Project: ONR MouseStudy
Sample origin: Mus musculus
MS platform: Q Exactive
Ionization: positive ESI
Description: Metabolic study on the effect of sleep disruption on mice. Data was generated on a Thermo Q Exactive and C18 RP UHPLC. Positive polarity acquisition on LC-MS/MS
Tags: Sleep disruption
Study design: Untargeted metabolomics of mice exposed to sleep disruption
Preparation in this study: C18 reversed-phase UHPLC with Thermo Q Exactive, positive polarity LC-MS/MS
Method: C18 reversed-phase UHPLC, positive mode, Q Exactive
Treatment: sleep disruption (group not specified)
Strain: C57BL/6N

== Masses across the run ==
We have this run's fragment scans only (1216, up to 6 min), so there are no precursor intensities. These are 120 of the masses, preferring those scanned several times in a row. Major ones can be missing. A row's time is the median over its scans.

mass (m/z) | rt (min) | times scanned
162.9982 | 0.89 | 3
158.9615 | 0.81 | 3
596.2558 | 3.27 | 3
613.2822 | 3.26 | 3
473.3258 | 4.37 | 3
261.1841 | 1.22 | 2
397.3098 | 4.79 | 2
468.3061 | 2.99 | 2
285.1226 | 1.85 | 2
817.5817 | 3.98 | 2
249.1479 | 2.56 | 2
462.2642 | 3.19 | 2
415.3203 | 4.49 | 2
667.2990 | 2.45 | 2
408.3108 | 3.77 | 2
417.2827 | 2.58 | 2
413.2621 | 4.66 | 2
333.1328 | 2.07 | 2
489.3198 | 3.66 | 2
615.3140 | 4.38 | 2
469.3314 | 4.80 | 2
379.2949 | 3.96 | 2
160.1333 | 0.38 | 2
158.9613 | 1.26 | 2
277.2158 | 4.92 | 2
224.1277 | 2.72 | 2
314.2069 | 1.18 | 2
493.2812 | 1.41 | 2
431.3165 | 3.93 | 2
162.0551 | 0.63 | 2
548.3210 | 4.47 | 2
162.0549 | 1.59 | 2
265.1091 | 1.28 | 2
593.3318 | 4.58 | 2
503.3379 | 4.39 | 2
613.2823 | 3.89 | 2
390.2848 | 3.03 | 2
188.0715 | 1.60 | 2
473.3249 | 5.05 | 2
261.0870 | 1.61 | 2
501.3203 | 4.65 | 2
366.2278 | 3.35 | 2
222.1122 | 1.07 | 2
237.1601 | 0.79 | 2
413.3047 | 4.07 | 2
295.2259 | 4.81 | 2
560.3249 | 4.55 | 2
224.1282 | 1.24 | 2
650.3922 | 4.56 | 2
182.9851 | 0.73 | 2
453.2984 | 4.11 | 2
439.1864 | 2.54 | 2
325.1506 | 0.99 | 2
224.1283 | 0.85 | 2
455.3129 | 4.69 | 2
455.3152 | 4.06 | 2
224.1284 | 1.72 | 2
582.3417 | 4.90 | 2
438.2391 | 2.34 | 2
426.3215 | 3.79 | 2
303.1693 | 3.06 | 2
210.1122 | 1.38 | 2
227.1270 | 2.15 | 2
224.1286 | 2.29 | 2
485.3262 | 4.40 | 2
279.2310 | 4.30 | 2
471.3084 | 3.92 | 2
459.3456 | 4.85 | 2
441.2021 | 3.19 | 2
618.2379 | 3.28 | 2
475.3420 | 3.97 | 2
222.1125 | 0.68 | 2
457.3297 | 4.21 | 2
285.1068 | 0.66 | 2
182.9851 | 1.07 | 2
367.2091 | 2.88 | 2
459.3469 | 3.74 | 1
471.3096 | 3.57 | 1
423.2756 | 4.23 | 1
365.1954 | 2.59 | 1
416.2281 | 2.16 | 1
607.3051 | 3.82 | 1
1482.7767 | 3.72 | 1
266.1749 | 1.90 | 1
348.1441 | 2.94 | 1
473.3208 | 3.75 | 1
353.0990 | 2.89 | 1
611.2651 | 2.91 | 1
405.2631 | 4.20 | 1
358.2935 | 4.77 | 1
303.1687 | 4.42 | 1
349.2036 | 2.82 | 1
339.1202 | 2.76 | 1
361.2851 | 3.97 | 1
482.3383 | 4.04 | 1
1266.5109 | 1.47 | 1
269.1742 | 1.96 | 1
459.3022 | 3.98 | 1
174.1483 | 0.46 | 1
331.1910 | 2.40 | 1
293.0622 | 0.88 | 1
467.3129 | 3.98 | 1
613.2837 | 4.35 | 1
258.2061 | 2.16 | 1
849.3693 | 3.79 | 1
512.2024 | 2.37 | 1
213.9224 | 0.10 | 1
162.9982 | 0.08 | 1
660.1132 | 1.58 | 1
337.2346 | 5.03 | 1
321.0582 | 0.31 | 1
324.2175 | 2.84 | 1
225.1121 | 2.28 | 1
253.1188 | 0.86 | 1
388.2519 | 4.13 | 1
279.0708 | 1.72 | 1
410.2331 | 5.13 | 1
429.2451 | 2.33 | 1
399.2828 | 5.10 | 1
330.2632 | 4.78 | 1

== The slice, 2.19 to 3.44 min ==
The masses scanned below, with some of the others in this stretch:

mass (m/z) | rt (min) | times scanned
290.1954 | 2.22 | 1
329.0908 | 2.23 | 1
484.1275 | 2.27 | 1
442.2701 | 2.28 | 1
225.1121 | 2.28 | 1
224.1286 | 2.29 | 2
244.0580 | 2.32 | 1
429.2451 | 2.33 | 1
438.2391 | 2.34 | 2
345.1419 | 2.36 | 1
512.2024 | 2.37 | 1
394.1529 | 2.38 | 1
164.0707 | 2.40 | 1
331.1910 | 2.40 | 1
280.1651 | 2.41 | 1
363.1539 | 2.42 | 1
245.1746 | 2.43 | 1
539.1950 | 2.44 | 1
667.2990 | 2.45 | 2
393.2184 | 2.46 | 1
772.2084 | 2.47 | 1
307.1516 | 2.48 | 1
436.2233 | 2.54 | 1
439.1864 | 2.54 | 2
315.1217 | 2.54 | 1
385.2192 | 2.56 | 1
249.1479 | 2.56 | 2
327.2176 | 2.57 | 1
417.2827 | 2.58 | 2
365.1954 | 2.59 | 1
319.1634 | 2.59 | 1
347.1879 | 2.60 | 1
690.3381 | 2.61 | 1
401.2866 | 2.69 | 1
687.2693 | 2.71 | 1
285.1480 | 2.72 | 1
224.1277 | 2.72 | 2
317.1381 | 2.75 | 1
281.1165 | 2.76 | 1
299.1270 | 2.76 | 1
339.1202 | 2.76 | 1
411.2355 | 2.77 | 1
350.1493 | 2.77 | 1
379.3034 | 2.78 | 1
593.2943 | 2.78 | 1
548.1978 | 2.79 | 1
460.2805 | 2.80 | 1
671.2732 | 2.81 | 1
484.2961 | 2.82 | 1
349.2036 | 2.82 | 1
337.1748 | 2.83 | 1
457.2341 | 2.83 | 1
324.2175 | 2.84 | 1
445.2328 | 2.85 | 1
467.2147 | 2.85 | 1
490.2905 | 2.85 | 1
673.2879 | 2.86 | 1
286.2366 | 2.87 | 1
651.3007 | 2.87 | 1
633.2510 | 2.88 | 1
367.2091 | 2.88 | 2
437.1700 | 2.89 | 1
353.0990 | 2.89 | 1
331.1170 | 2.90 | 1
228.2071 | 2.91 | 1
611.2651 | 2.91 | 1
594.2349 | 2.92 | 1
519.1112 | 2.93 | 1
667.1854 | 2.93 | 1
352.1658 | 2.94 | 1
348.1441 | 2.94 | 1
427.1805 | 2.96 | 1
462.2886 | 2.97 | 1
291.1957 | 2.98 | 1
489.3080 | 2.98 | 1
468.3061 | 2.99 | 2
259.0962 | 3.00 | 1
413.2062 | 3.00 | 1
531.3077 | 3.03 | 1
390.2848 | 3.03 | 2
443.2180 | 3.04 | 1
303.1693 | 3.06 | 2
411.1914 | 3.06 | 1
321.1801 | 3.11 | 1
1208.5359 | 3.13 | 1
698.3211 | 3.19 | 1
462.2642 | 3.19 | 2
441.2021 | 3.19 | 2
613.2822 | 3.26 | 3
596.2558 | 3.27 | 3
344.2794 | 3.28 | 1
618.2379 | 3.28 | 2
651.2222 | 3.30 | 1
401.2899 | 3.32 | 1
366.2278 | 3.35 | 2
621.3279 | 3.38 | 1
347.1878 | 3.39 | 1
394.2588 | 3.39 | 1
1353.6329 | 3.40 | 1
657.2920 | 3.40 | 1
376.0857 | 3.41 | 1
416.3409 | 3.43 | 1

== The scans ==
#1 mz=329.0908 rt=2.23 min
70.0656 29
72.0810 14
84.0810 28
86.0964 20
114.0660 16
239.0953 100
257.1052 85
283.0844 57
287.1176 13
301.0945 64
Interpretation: Mass differences fit CH2O2 to 283.0844. Fragments with one fitting formula: 114.0660 C4H8N3O+, 86.0964 C5H12N+, 84.0810 C5H10N+, 72.0810 C4H10N+, 70.0656 C4H8N+. Commonly read as 86.0964 (leucine or isoleucine immonium), 84.0810 (lysine or pipecolate immonium), 70.0656 (proline immonium), though other structures fit.

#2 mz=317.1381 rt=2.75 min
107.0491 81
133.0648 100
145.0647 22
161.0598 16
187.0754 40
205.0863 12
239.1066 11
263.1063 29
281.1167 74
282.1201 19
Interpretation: Ion C18H21O5+, likely [M+H]+ of C18H20O5; structure open.
Annotated peaks: 107.0491 C7H7O+ | 133.0648 C9H9O+ | 145.0647 C10H9O+ | 161.0598 C10H9O2+ | 187.0754 C12H11O2+ | 205.0863 C12H13O3+ | 239.1066 C16H15O2+ (C2H6O3 lost) | 263.1063 C18H15O2+ (3 H2O lost) | 281.1167 C18H17O3+ (2 H2O lost)

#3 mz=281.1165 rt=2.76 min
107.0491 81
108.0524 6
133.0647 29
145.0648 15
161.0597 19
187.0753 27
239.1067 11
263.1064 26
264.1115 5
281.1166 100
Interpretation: Appears at about the same time as scan 2, and the two masses fit one molecule, C18H20O5, as [M+H]+ there and [M+H-2H2O]+ here. The ion is then C18H17O3+.
Annotated peaks: 107.0491 C7H7O+ | 133.0647 C9H9O+ | 145.0648 C10H9O+ | 161.0597 C10H9O2+ | 187.0753 C12H11O2+ (C6H6O lost) | 239.1067 C16H15O2+ (C2H2O lost) | 263.1064 C18H15O2+ (H2O lost) | 281.1166 precursor
Possible structures (probability): Enterolactone, O=C1OCC(Cc2cccc(O)c2)C1Cc1cccc(O)c1 as [M+H-H2O]+ (24%) | O=CC(=Cc1ccc(O)cc1)CC=Cc1ccc(O)cc1 as [M+H]+ (9%) | other (67%)

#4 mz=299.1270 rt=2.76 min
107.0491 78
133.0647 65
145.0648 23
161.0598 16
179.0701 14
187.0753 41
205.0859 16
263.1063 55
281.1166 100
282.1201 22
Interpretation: Comes out with scan 2, and together they fit one molecule, C18H20O5, as [M+H]+ there and [M+H-H2O]+ here. Going by this scan only: Putatively Enterolactone (C18H18O4, [M+H]+): O=C1OCC(Cc2cccc(O)c2)C1Cc1cccc(O)c1 Regioisomers cannot be ruled out by MS2.
Annotated peaks: 107.0491 C7H7O+ from *Cc1cccc(O)c1 | 133.0647 C9H9O+ | 145.0648 C10H9O+ | 161.0598 C10H9O2+ | 179.0701 C10H11O3+ | 187.0753 C12H11O2+ | 205.0859 C12H13O3+ (C6H6O lost) | 263.1063 C18H15O2+ (2 H2O lost) | 281.1166 C18H17O3+ (H2O lost)

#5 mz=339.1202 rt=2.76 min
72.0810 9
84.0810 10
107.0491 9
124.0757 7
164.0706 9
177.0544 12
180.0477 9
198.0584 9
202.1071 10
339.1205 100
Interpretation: Appears at about the same time as scan 2, and the two masses fit one molecule, C18H20O5, as [M+H]+ there and [M+Na]+ here. From this scan alone: Fragments with one fitting formula: 84.0810 C5H10N+, 72.0810 C4H10N+. Commonly read as 84.0810 (lysine or pipecolate immonium), though other structures fit.

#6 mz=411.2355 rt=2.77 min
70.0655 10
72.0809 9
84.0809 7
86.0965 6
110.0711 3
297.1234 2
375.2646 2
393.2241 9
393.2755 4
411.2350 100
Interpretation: Mass differences fit H2O to 393.2241. Fragments with one fitting formula: 110.0711 C5H8N3+, 86.0965 C5H12N+, 84.0809 C5H10N+, 72.0809 C4H10N+, 70.0655 C4H8N+. Commonly read as 110.0711 (histidine immonium), 86.0965 (leucine or isoleucine immonium), 84.0809 (lysine or pipecolate immonium), though other structures fit. Formula candidates: C18H31N6O5+, score 0.20.

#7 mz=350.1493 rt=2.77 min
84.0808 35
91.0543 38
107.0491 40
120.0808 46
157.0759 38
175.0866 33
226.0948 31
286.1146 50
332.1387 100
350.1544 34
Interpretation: Ion C20H20N3O3+, likely [M+H]+ of C20H19N3O3; structure open.
Annotated peaks: 84.0808 C5H10N+ | 91.0543 C7H7+ | 107.0491 C7H7O+ | 120.0808 C8H10N+ | 157.0759 C10H9N2+ | 175.0866 C10H11N2O+ | 332.1387 C20H18N3O2+ (H2O lost)
Possible structures for C20H19N3O3 [M+H]+ (probability): O=C1NC(Cc2ccccc2)C(=O)N2C1CC1(O)c3ccccc3NC21 (49%) | O=C1NC(Cc2cn(O)c3ccccc23)C(=O)NC1Cc1ccccc1 (3%) | other (48%)

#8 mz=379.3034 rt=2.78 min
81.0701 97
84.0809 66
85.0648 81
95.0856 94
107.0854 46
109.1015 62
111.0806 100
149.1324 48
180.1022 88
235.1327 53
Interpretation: Fragments with one fitting formula: 149.1324 C11H17+, 111.0806 C7H11O+, 109.1015 C8H13+, 107.0854 C8H11+, 95.0856 C7H11+, 85.0648 C5H9O+, 84.0809 C5H10N+, 81.0701 C6H9+. Commonly read as 84.0809 (lysine or pipecolate immonium), though other structures fit.

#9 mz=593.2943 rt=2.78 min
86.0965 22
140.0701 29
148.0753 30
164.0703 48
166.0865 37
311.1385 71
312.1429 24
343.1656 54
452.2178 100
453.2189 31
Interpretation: Ion C32H41N4O7+, likely [M+H]+ of C32H40N4O7; structure open. This scan alone may not settle the call.
Annotated peaks: 86.0965 C5H12N+ | 140.0701 C7H10NO2+ | 148.0753 C9H10NO+ | 164.0703 C9H10NO2+ | 166.0865 C9H12NO2+ | 311.1385 C18H19N2O3+ | 343.1656 C19H23N2O4+ | 452.2178 C25H30N3O5+

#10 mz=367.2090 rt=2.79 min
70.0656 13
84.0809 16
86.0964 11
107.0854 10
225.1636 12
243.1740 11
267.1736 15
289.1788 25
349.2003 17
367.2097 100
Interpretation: Fragments with one fitting formula: 107.0854 C8H11+, 86.0964 C5H12N+, 84.0809 C5H10N+, 70.0656 C4H8N+. Commonly read as 86.0964 (leucine or isoleucine immonium), 84.0809 (lysine or pipecolate immonium), 70.0656 (proline immonium), though other structures fit.

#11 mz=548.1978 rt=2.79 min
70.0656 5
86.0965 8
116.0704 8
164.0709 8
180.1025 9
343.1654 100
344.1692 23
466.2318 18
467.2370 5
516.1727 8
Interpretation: Fragments with one fitting formula: 116.0704 C5H10NO2+, 86.0965 C5H12N+.

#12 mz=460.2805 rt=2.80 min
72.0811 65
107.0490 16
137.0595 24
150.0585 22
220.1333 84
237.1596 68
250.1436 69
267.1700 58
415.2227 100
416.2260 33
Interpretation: Mass differences fit C2H7N to 415.2227. Fragments with one fitting formula: 72.0811 C4H10N+.

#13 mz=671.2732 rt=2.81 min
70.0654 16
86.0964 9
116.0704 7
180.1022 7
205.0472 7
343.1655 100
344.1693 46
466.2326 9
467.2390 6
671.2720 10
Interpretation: Fragments with one fitting formula: 116.0704 C5H10NO2+, 86.0964 C5H12N+, 70.0654 C4H8N+. Commonly read as 70.0654 (proline immonium), though other structures fit.

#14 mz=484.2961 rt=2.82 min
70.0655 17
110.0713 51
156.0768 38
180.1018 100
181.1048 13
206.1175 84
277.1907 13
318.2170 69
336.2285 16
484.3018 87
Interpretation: Fragments with one fitting formula: 70.0655 C4H8N+. Commonly read as 70.0655 (proline immonium), though other structures fit.

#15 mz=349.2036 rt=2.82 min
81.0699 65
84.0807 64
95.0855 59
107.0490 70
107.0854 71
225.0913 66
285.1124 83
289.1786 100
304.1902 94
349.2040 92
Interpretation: Fragments with one fitting formula: 107.0854 C8H11+, 95.0855 C7H11+, 84.0807 C5H10N+, 81.0699 C6H9+. Commonly read as 84.0807 (lysine or pipecolate immonium), though other structures fit.

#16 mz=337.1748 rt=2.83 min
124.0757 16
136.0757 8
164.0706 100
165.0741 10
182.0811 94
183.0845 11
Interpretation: Tentative composition C17H25N2O5+. Another ion of the same compound would help confirm this.
Annotated peaks: 124.0757 C7H10NO+ | 136.0757 C8H10NO+ | 164.0706 C9H10NO2+ | 182.0811 C9H12NO3+

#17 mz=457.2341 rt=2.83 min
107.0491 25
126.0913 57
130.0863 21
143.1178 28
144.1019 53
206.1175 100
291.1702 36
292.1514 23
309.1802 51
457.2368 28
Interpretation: Tentative composition C25H33N2O6+.
Annotated peaks: 107.0491 C7H7O+ | 126.0913 C7H12NO+ | 130.0863 C6H12NO2+ | 143.1178 C7H15N2O+ | 144.1019 C7H14NO2+ | 206.1175 C12H16NO2+ | 291.1702 C16H23N2O3+ | 309.1802 C16H25N2O4+ | 457.2368 precursor
Possible structures for C25H32N2O6 [M+H]+ (probability): O=C(O)CCCN(CCCNC(=O)CCc1ccc(O)cc1)C(=O)CCc1ccc(O)cc1 (in silico) (12%) | other (88%)

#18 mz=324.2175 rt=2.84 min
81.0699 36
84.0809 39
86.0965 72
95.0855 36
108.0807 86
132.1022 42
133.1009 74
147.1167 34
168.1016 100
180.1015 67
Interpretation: [M+H]+ of C18H29NO4; a weak lead is JA-L-Ile, CCC=CCC1C(=O)CCC1CC(=O)NC(C(=O)O)C(C)CC or something close to it. This scan alone may not settle the call.
Annotated peaks: 81.0699 C6H9+ | 84.0809 C5H10N+ | 86.0965 C5H12N+ | 95.0855 C7H11+ | 108.0807 C7H10N+ | 132.1022 C6H14NO2+ | 133.1009 C10H13+ | 147.1167 C11H15+ | 168.1016 C9H14NO2+ | 180.1015 C10H14NO2+
Possible structures for C18H29NO4 [M+H]+ (probability): JA-L-Ile, CCC=CCC1C(=O)CCC1CC(=O)NC(C(=O)O)C(C)CC (30%) | CCC=CCC1C(=O)CCC1CC(=O)NC(CC(C)C)C(=O)O (15%) | other (55%)

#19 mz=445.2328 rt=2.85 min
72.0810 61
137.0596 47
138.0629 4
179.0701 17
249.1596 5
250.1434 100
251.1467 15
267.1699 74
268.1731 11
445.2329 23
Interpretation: Tentatively JBIR-94, COc1cc(CCC(=O)NCCCCNC(=O)CCc2ccc(O)c(OC)c2)ccc1O (C24H32N2O6, [M+H]+).
Annotated peaks: 72.0810 C4H10N+ | 137.0596 C8H9O2+ | 179.0701 C10H11O3+ | 249.1596 C14H21N2O2+ | 250.1434 C14H20NO3+ | 267.1699 C14H23N2O3+ | 445.2329 precursor
Possible structures for C24H32N2O6 [M+H]+ (probability): JBIR-94, COc1cc(CCC(=O)NCCCCNC(=O)CCc2ccc(O)c(OC)c2)ccc1O (70%) | other (30%)

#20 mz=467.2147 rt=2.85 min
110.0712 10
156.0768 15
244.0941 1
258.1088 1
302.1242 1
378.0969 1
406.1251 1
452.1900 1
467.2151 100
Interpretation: Appears at about the same time as scan 19, and the two masses fit one molecule, C24H32N2O6, as [M+H]+ there and [M+Na]+ here. So this ion is probably C24H32N2NaO6+.

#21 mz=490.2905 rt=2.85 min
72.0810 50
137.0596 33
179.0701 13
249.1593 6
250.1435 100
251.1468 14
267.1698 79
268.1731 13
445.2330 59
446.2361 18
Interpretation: Tentative composition C24H41N3NaO6+. Another ion of the same compound would help confirm this.
Annotated peaks: 72.0810 C4H10N+ | 137.0596 C8H9O2+ | 179.0701 C10H11O3+ | 249.1593 C14H21N2O2+ | 250.1435 C14H20NO3+ | 267.1698 C14H23N2O3+ | 445.2330 C22H34N2NaO6+ (C2H7N lost)

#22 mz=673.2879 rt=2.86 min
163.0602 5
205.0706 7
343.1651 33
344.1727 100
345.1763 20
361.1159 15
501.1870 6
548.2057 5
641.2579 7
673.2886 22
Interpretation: Tentative composition C34H42N4NaO9+. This scan alone may not settle the call.
Annotated peaks: 163.0602 C6H11O5+ | 344.1727 C20H23N3NaO+ | 641.2579 C33H38N4NaO8+ (CH4O lost) | 673.2886 precursor

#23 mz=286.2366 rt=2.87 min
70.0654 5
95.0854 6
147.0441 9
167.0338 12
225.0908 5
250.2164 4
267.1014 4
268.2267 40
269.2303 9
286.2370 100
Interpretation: Tentative composition C16H32NO3+.
Annotated peaks: 70.0654 C4H8N+ | 95.0854 C7H11+ | 250.2164 C16H28NO+ (2 H2O lost) | 268.2267 C16H30NO2+ (H2O lost) | 286.2370 precursor

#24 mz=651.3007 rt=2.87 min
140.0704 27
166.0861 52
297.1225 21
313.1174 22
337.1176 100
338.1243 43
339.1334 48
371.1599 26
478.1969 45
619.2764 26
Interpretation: Ion C34H43N4O9+, likely [M+H]+ of C34H42N4O9; structure open.
Annotated peaks: 140.0704 C7H10NO2+ | 166.0861 C9H12NO2+ | 297.1225 C17H17N2O3+ | 313.1174 C17H17N2O4+ | 337.1176 C19H17N2O4+ | 338.1243 C16H20NO7+ | 339.1334 C19H19N2O4+ | 371.1599 C20H23N2O5+ | 478.1969 C26H28N3O6+ | 619.2764 C33H39N4O8+ (CH4O lost)

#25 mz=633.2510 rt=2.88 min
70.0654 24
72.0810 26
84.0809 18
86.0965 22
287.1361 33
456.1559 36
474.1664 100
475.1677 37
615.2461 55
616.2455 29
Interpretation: Ion C33H37N4O9+, likely [M+H]+ of C33H36N4O9; structure open.
Annotated peaks: 70.0654 C4H8N+ | 72.0810 C4H10N+ | 84.0809 C5H10N+ | 86.0965 C5H12N+ | 456.1559 C26H22N3O5+ | 474.1664 C26H24N3O6+ | 615.2461 C33H35N4O8+ (H2O lost)

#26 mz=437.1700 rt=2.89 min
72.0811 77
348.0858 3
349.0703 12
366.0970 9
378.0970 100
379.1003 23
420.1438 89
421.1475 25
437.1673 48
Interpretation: Tentative composition C24H25N2O6+.
Annotated peaks: 72.0811 C4H10N+ | 349.0703 C20H13O6+ (C4H12N2 lost) | 366.0970 C20H16NO6+ (C4H9N lost) | 378.0970 C21H16NO6+ (C3H9N lost) | 420.1438 C24H22NO6+ (NH3 lost) | 437.1673 precursor

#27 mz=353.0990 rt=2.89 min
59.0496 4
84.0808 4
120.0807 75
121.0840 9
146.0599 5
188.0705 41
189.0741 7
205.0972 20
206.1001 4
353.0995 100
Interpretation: Fragments with one fitting formula: 120.0807 C8H10N+, 84.0808 C5H10N+. Commonly read as 120.0807 (phenylalanine immonium), though other structures fit. Formula candidates: C16H21N2O3S2+, score 0.46.

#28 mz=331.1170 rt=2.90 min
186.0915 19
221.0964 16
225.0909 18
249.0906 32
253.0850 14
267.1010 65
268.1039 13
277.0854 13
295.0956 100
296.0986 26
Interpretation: Ion C18H19O6+, likely [M+H]+ of C18H18O6; structure open.
Annotated peaks: 221.0964 C16H13O+ | 225.0909 C15H13O2+ | 249.0906 C17H13O2+ | 253.0850 C16H13O3+ (C2H6O3 lost) | 267.1010 C17H15O3+ (CH2O2 + H2O lost) | 277.0854 C18H13O3+ (3 H2O lost) | 295.0956 C18H15O4+ (2 H2O lost)
Possible structures for C18H18O6 [M+H]+ (probability): O=C(O)CCc1ccc(O)c(-c2cc(CCC(=O)O)ccc2O)c1 (26%) | O=C(O)CCc1ccc(Oc2cc(CCC(=O)O)ccc2O)cc1 (8%) | other (66%)

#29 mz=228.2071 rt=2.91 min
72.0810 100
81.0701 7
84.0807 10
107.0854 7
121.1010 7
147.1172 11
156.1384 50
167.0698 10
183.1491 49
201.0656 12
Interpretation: Tentative composition C12H26N3O+.
Annotated peaks: 72.0810 C4H10N+ | 81.0701 C6H9+ | 84.0807 C5H10N+ | 107.0854 C8H11+ | 121.1010 C9H13+ | 156.1384 C9H18NO+ (C3H8N2 lost) | 183.1491 C10H19N2O+ (C2H7N lost)

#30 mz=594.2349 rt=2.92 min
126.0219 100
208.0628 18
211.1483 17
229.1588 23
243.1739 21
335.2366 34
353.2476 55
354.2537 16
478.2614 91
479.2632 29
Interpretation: No confident match or formula.

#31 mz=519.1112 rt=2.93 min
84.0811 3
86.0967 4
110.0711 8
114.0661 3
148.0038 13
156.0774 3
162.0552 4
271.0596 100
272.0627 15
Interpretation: [M+H]+ of C24H22O13; a weak lead is Malonylgenistin, O=C(O)CC(=O)OCC1OC(Oc2cc(O)c3c(=O)c(-c4ccc(O)cc4)coc3c2)C(O)C(O)C1O or something close to it. This scan alone may not settle the call.
Annotated peaks: 271.0596 C15H11O5+
Possible structures (probability): Malonylgenistin, O=C(O)CC(=O)OCC1OC(Oc2cc(O)c3c(=O)c(-c4ccc(O)cc4)coc3c2)C(O)C(O)C1O as [M+H]+ (8%) | Pelargonidin 3-O-(6-O-malonyl-glucoside), O=C(O)CC(=O)OCC1OC(Oc2cc3c(O)cc(O)cc3[o+]c2-c2ccc(O)cc2)C(O)C(O)C1O as [M]+ (4%) | other (88%)

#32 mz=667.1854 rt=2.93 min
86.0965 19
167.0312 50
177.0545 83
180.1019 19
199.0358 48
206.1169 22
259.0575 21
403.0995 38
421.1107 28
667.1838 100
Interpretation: Fragments with one fitting formula: 86.0965 C5H12N+. Commonly read as 86.0965 (leucine or isoleucine immonium), though other structures fit.

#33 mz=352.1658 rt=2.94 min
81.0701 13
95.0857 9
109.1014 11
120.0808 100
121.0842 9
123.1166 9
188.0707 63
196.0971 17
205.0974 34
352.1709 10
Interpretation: [M+H]+ of C20H21N3O3; probably H-phe-trp-oh, NC(Cc1ccccc1)C(=O)NC(Cc1c[nH]c2ccccc12)C(=O)O or a near isomer.
Annotated peaks: 81.0701 C6H9+ | 95.0857 C7H11+ | 109.1014 C8H13+ | 120.0808 C8H10N+ | 123.1166 C9H15+ | 188.0707 C11H10NO2+ | 196.0971 C10H14NO3+ | 205.0974 C11H13N2O2+

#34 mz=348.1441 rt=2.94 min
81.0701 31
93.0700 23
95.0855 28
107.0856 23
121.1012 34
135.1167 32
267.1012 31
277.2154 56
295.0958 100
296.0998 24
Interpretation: Elutes with scan 28, and together they fit one molecule, C18H18O6, as [M+H]+ there and [M+NH4]+ here. So this ion is probably C18H22NO6+.
Annotated peaks: 81.0701 C6H9+ | 93.0700 C7H9+ | 95.0855 C7H11+ | 107.0856 C8H11+ | 121.1012 C9H13+ | 135.1167 C10H15+ | 267.1012 C17H15O3+ | 295.0958 C18H15O4+ (2 H2O + NH3 lost)

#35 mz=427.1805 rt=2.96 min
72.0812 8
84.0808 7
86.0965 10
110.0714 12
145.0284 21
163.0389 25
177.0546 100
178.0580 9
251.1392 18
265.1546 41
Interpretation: Fragments with one fitting formula: 86.0965 C5H12N+, 84.0808 C5H10N+, 72.0812 C4H10N+.

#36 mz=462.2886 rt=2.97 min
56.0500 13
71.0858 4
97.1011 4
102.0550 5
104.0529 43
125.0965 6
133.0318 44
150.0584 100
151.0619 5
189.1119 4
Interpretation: Tentative composition C23H44NO6S+.
Annotated peaks: 56.0500 C3H6N+ | 97.1011 C7H13+ | 102.0550 C4H8NO2+ | 104.0529 C4H10NS+ | 125.0965 C8H13O+ | 133.0318 C5H9O2S+ | 150.0584 C5H12NO2S+ | 189.1119 C9H17O4+

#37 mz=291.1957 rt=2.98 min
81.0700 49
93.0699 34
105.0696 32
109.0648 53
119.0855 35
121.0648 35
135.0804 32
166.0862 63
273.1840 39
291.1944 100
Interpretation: Fragments with one fitting formula: 119.0855 C9H11+, 109.0648 C7H9O+, 105.0696 C8H9+, 93.0699 C7H9+, 81.0700 C6H9+.

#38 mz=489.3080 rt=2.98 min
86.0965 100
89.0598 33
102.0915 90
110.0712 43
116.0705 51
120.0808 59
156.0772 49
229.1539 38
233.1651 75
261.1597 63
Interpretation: Ion C26H41N4O5+, likely [M+H]+ of C26H40N4O5; structure open. This scan alone may not settle the call.
Annotated peaks: 86.0965 C5H12N+ | 102.0915 C5H12NO+ | 110.0712 C5H8N3+ | 116.0705 C5H10NO2+ | 120.0808 C8H10N+ | 156.0772 C6H10N3O2+ | 229.1539 C11H21N2O3+ | 233.1651 C14H21N2O+ | 261.1597 C15H21N2O2+

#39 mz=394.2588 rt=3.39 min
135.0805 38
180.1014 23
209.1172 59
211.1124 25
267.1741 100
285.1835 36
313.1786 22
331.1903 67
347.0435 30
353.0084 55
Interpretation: Tentative composition C22H36NO5+.
Annotated peaks: 135.0805 C9H11O+ | 180.1014 C10H14NO2+ | 209.1172 C12H17O3+ | 211.1124 C15H15O+ | 267.1741 C19H23O+ | 285.1835 C19H25O2+ | 313.1786 C20H25O3+ | 331.1903 C20H27O4+

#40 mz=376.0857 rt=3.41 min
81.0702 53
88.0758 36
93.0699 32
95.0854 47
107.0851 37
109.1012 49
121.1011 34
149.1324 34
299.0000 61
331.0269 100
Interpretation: Mass differences fit C2H7N to 331.0269. Fragments with one fitting formula: 149.1324 C11H17+, 121.1011 C9H13+, 109.1012 C8H13+, 107.0851 C8H11+, 95.0854 C7H11+, 93.0699 C7H9+, 88.0758 C4H10NO+, 81.0702 C6H9+. Formula candidates: C18H18NO6S+, score 0.36.

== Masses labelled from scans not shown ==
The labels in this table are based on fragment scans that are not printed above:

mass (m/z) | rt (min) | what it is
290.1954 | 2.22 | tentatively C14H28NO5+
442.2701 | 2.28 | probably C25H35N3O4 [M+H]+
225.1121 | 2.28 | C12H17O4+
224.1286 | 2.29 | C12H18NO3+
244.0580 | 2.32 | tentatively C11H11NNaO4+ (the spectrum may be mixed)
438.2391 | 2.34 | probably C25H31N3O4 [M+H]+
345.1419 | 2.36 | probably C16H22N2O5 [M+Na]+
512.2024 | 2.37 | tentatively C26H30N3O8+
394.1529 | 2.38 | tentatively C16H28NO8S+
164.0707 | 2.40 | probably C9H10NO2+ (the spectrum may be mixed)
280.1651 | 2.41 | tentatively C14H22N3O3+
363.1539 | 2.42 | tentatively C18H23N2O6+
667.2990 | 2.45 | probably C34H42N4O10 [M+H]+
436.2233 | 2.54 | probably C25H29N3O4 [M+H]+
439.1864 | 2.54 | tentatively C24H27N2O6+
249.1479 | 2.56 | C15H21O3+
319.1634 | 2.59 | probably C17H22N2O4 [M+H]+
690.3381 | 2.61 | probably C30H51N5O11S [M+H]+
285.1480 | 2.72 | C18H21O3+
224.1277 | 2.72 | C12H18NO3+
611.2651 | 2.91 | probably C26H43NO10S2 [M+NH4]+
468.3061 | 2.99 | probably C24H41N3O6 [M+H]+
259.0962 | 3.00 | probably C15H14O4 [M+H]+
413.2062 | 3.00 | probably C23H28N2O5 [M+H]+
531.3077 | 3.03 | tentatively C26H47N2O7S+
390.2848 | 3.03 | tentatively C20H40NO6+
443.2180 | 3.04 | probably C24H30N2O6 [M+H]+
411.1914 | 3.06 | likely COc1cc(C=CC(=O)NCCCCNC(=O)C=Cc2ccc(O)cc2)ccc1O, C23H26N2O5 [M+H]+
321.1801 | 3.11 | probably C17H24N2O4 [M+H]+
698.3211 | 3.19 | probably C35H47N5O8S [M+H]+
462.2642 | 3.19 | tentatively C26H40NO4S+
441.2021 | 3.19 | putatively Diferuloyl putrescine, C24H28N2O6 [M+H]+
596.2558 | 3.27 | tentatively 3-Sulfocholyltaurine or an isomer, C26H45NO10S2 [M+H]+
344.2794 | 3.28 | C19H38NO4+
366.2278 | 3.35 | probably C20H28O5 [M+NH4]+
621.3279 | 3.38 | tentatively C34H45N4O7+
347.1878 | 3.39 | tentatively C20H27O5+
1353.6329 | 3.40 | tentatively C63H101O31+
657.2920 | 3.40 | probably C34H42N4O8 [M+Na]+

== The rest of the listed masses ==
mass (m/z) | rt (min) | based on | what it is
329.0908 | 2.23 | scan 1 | unknown
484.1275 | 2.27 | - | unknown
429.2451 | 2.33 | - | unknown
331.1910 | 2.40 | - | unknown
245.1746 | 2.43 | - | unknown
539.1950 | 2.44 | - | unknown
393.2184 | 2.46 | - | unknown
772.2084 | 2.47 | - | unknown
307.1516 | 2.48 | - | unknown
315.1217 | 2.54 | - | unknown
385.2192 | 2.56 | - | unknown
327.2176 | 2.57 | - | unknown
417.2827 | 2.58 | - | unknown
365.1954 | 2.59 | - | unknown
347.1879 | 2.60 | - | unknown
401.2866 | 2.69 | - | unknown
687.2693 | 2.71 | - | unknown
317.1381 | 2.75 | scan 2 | probably C18H20O5 [M+H]+
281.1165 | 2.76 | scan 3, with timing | probably [M+H-H2O]+ of the molecule that gives 299.1270 (putatively Enterolactone)
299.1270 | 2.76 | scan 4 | putatively Enterolactone, C18H18O4 [M+H]+
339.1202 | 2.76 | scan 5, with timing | probably [M+Na]+ of the molecule that gives 317.1381 (C18H20O5)
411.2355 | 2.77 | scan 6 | unknown
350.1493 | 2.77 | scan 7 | probably C20H19N3O3 [M+H]+
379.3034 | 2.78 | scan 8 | unknown
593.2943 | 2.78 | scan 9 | probably C32H40N4O7 [M+H]+
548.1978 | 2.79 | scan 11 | unknown
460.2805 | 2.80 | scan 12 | unknown
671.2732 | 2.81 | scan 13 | unknown
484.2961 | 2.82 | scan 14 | unknown
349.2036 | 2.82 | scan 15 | unknown
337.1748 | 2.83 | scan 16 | tentatively C17H25N2O5+
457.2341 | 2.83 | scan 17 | tentatively C25H33N2O6+
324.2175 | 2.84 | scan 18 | tentatively JA-L-Ile or an isomer, C18H29NO4 [M+H]+
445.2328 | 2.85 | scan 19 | tentatively JBIR-94, C24H32N2O6 [M+H]+
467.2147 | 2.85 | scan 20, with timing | probably [M+Na]+ of the molecule that gives 445.2328 (tentatively JBIR-94)
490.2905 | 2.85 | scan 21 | tentatively C24H41N3NaO6+
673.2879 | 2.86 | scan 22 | tentatively C34H42N4NaO9+
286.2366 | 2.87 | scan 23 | tentatively C16H32NO3+
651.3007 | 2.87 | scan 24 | probably C34H42N4O9 [M+H]+
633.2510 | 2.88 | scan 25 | probably C33H36N4O9 [M+H]+
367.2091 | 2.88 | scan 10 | unknown
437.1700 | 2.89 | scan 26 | tentatively C24H25N2O6+
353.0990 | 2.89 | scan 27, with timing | probably [M+Na]+ of the molecule that gives 331.1170 (C18H18O6)
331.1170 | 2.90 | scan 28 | probably C18H18O6 [M+H]+
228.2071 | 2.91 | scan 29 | tentatively C12H26N3O+
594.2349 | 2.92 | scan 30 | unknown
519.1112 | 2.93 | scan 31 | tentatively Malonylgenistin or an isomer, C24H22O13 [M+H]+
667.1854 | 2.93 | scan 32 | unknown
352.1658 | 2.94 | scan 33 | likely H-phe-trp-oh or an isomer, C20H21N3O3 [M+H]+
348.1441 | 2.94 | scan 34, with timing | probably [M+NH4]+ of the molecule that gives 331.1170 (C18H18O6)
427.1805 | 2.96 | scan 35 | unknown
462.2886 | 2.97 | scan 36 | tentatively C23H44NO6S+
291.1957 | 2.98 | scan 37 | unknown
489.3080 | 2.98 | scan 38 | probably C26H40N4O5 [M+H]+
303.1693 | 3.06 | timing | probably [M+H-H2O]+ of the molecule that gives 321.1801 (C17H24N2O4)
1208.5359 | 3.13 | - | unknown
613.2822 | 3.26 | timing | probably [M+NH4]+ of the molecule that gives 596.2558 (tentatively 3-Sulfocholyltaurine or an isomer)
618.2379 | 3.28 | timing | probably [M+Na]+ of the molecule that gives 596.2558 (tentatively 3-Sulfocholyltaurine or an isomer)
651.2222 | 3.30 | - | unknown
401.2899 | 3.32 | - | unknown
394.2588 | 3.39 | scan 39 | tentatively C22H36NO5+
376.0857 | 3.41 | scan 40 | unknown
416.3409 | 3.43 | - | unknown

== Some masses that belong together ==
- At 2.75 min, 2 masses probably come from one molecule, C18H20O5: 317.1381 [M+H]+ and 339.1202 [M+Na]+.
- At 2.76 min, 2 masses probably come from one molecule, putatively Enterolactone (C18H18O4): 299.1270 [M+H]+ and 281.1165 [M+H-H2O]+.
- At 2.85 min, 2 masses probably come from one molecule, tentatively JBIR-94 (C24H32N2O6): 445.2328 [M+H]+ and 467.2147 [M+Na]+.
- At 2.90 min, 3 masses probably come from one molecule, C18H18O6: 331.1170 [M+H]+, 353.0990 [M+Na]+ and 348.1441 [M+NH4]+.
- At 3.11 min, 2 masses probably come from one molecule, C17H24N2O4: 321.1801 [M+H]+ and 303.1693 [M+H-H2O]+.
- At 3.27 min, 3 masses probably come from one molecule, tentatively 3-Sulfocholyltaurine or an isomer (C26H45NO10S2): 596.2558 [M+H]+, 618.2379 [M+Na]+ and 613.2822 [M+NH4]+.